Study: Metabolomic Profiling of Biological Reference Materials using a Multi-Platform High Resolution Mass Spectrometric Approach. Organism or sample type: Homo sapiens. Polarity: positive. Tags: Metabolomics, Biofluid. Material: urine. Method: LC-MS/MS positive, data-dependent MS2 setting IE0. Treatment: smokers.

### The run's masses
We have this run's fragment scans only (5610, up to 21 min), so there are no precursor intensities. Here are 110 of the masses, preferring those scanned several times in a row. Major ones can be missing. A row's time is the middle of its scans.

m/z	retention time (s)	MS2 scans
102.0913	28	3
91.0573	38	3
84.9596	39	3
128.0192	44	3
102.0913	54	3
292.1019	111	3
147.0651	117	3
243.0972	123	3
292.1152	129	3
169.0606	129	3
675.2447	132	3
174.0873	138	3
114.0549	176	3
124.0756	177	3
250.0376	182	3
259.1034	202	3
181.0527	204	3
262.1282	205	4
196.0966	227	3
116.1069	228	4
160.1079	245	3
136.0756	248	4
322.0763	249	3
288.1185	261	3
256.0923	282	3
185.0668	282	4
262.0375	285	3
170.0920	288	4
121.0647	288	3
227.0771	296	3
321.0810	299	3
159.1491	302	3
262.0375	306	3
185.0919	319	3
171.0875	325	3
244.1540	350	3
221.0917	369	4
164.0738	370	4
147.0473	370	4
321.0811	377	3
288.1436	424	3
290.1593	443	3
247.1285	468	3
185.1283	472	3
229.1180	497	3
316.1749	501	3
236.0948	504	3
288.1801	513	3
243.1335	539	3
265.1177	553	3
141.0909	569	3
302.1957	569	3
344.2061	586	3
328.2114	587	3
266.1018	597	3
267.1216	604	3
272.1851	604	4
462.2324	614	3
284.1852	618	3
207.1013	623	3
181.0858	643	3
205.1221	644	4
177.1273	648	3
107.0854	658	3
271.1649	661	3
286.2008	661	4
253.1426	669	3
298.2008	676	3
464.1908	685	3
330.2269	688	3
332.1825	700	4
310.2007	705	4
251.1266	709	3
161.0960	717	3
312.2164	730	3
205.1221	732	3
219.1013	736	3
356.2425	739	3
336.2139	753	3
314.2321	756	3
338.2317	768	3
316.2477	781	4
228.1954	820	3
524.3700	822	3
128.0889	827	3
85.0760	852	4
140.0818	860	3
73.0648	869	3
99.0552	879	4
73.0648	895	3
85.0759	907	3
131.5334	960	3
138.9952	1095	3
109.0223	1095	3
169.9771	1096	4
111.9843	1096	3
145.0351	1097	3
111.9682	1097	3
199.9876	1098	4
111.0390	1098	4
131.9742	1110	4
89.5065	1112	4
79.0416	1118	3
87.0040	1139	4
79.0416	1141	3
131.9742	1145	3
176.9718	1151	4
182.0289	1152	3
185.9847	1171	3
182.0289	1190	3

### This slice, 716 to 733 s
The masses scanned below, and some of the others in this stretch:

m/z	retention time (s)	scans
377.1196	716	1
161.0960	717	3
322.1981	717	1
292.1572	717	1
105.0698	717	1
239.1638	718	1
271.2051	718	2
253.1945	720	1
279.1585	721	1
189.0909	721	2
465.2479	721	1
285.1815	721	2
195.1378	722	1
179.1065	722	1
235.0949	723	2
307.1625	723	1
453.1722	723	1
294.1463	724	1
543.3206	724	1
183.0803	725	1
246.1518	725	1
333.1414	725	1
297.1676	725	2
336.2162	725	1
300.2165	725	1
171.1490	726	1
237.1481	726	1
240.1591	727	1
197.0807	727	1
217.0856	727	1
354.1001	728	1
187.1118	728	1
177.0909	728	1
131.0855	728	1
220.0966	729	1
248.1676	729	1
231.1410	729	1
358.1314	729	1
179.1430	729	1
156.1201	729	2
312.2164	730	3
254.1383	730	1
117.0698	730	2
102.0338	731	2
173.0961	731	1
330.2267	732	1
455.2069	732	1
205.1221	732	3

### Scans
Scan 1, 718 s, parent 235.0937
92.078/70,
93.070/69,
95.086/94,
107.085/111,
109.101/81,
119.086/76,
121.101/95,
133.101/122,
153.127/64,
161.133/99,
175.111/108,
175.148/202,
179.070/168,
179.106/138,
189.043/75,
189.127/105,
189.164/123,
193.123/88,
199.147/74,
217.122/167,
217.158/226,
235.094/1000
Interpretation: Best ion formula, uncertain: C11H16NaO4+. Another ion of the same compound would help confirm this.

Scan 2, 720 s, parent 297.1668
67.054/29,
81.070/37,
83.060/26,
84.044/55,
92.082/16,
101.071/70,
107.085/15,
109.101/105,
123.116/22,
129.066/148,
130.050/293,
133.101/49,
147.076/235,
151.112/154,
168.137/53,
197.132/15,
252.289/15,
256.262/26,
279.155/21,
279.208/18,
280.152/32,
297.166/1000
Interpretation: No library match. No formula scored well. Low-mass fragments fit 147.076 C5H11N2O3+, 133.101 C10H13+, 109.101 C8H13+, 101.071 C4H9N2O+, 84.044 C4H6NO+. Possible markers: 84.044 (glutamate or glutamine fragment).

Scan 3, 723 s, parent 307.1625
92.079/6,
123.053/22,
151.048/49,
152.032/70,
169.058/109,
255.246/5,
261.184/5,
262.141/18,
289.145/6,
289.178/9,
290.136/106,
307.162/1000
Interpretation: Likely formula C14H24N2O4 ([M+Na]+, ion C14H24N2NaO4+). Class: Carboxylic acids and derivatives.

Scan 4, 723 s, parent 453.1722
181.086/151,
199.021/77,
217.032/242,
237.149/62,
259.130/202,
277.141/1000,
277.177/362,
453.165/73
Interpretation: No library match. Tentative formulas, best first: C20H30NaO10+ 0.25. Losses from the precursor: C6H8O6 to 277.141.

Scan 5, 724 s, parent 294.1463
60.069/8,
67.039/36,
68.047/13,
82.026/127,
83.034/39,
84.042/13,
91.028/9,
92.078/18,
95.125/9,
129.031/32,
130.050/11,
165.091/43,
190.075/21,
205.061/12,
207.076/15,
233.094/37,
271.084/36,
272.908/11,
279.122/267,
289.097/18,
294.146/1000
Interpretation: Best ion formula, uncertain: C17H21NNaO2+.

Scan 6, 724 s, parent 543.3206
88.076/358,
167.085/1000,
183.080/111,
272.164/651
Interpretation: Best ion formula, uncertain: C34H43N2O4+. Class: Benzene and substituted derivatives.

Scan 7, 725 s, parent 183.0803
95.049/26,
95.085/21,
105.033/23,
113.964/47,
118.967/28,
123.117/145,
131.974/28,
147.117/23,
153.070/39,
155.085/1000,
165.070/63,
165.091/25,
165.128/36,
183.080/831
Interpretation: Likely formula C13H10O ([M+H]+, ion C13H11O+).

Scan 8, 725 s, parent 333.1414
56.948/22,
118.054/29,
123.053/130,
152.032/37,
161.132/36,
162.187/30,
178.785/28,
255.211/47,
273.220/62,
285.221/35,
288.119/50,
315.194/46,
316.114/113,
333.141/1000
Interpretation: Best ion formula, uncertain: C15H22N2NaO5+.

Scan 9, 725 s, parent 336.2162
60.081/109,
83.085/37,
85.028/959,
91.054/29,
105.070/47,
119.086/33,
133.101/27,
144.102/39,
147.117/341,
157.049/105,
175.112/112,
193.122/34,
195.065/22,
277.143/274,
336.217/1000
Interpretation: Ion formula C19H30NO4+; adduct and structure open. Class: Fatty Acyls.

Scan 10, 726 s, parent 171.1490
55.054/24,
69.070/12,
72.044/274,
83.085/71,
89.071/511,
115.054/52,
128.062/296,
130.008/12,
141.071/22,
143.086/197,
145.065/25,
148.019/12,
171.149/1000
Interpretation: [M+H]+ of C9H18N2O; a weak lead is 3-Cyclohexyl-1,1-dimethylurea, CN(C)C(=O)NC1CCCCC1 or something close to it.
Possible structures for C9H18N2O [M+H]+ (probability): 31% 3-Cyclohexyl-1,1-dimethylurea, CN(C)C(=O)NC1CCCCC1; 69% not listed

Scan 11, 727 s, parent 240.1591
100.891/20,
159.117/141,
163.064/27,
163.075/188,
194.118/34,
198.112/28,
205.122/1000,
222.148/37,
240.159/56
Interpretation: Ion formula C13H22NO3+; adduct and structure open. Class: Phenylpropanoic acids.

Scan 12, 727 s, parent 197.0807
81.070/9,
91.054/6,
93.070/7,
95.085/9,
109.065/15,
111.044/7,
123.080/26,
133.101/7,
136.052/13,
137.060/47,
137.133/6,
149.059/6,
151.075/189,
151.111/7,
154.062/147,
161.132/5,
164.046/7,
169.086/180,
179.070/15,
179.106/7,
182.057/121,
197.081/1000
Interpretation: Likely formula C10H12O4 ([M+H]+, ion C10H13O4+).
Possible structures for C10H12O4 [M+H]+ (probability): 7% 2,6-dimethoxy-3,5-dimethylcyclohexa-2,5-diene-1,4-dione, COC1=C(C)C(=O)C(C)=C(OC)C1=O; 5% Aurantiogliocladin, COC1=C(OC)C(=O)C(C)=C(C)C1=O; 4% 4,5-dimethoxy-3,6-dimethylcyclohexa-3,5-diene-1,2-dione, COC1=C(C)C(=O)C(=O)C(C)=C1OC; 84% not listed

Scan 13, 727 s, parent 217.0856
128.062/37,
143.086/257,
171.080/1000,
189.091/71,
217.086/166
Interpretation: Ion formula C13H13O3+; adduct and structure open.

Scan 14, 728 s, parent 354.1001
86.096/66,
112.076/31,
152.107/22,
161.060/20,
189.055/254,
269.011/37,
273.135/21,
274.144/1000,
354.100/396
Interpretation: Ion formula C16H20NO6S+; adduct and structure open.

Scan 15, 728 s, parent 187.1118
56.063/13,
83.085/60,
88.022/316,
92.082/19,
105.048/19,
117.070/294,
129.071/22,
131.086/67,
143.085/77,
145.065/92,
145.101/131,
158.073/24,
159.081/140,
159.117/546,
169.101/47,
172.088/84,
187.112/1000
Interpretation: Ion formula C13H15O+; adduct and structure open.

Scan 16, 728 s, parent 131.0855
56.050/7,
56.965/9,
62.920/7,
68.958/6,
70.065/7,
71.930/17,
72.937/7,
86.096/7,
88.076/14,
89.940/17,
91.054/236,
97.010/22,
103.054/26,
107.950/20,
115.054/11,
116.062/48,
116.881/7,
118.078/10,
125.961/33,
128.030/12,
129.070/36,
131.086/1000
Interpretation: Ion formula C10H11+; adduct and structure open. A better scan would help confirm this.

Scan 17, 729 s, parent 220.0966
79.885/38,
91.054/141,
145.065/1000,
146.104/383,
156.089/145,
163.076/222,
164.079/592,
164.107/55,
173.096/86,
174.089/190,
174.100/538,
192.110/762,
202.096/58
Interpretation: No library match. No formula scored well. Losses from the precursor: C2H5NO2 to 145.065, C5H7NO3 to 91.054. Low-mass fragments fit 164.107 C10H14NO+, 91.054 C7H7+.

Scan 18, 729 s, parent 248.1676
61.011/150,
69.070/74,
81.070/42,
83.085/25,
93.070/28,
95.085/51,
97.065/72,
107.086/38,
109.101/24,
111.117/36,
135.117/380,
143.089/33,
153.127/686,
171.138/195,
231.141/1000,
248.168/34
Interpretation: Ion formula C12H26NO2S+; adduct and structure open.

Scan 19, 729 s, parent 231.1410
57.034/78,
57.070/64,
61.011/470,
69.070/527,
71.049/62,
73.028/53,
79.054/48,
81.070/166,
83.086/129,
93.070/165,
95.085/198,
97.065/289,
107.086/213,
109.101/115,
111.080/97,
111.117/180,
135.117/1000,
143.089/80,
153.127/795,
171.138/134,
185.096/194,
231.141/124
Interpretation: Ion formula C12H23O2S+; adduct and structure open.

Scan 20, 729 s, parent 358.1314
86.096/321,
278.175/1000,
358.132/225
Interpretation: Likely formula C16H23NO6S ([M+H]+, ion C16H24NO6S+).
Possible structures for C16H23NO6S [M+H]+ (probability): 50% Desmethyltetrahydropiperine sulfate, O=C(CCCCc1ccc(O)c(OS(=O)(=O)O)c1)N1CCCCC1; 3% O=C(CCCCc1ccc(OS(=O)(=O)O)c(O)c1)N1CCCCC1 (in silico); 47% not listed

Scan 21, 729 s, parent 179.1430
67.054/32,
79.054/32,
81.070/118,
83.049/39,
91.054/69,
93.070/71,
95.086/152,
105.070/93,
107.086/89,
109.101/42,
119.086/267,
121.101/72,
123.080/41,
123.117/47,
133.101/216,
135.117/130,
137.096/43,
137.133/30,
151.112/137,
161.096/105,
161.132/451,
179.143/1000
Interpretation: Ion formula C12H19O+; adduct and structure open.

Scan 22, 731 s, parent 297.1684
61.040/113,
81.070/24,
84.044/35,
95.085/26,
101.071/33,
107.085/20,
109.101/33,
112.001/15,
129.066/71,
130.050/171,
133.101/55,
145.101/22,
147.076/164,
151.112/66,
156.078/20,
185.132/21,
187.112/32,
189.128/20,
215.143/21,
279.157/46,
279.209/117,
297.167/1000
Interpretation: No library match. No formula scored well. Losses from the precursor: H2O to 279.157, C6H10O4 to 151.112. Low-mass fragments fit 151.112 C10H15O+, 147.076 C5H11N2O3+, 133.101 C10H13+, 101.071 C4H9N2O+, 84.044 C4H6NO+. Possible markers: 84.044 (glutamate or glutamine fragment).

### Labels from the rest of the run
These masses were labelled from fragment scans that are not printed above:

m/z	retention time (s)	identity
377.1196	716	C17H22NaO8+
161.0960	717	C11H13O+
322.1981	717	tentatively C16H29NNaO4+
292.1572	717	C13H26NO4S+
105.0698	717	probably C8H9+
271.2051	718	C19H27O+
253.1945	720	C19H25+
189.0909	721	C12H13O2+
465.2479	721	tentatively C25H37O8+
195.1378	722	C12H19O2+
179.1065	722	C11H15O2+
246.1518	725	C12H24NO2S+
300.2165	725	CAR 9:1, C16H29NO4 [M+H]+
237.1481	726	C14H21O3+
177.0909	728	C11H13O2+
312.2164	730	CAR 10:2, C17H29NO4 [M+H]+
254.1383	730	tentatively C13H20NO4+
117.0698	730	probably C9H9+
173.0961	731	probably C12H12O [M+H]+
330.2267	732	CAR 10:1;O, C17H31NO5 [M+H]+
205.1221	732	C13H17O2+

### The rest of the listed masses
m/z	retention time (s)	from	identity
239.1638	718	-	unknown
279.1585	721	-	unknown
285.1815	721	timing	probably [M+H]+ of the molecule that gives 307.1625 (C14H24N2O4)
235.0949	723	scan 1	tentatively C11H16NaO4+
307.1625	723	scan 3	probably C14H24N2O4 [M+Na]+
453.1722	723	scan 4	unknown
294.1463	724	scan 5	tentatively C17H21NNaO2+
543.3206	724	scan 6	tentatively C34H43N2O4+
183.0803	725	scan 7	probably C13H10O [M+H]+
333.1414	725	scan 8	tentatively C15H22N2NaO5+
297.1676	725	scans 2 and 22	unknown
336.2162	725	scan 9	C19H30NO4+
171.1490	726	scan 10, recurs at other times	tentatively 3-Cyclohexyl-1,1-dimethylurea or an isomer, C9H18N2O [M+H]+ (perhaps background, or a peak's tail)
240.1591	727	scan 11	C13H22NO3+
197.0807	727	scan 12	probably C10H12O4 [M+H]+
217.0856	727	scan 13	C13H13O3+
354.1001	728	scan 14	C16H20NO6S+
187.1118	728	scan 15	C13H15O+
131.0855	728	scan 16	probably C10H11+
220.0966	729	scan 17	unknown
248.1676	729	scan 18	C12H26NO2S+
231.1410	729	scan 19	C12H23O2S+
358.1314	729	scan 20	probably C16H23NO6S [M+H]+
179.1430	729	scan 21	C12H19O+
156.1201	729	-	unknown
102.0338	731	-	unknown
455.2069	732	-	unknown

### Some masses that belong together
- At 723 s, 2 masses probably come from one molecule, C14H24N2O4: 307.1625 [M+Na]+ and 285.1815 [M+H]+.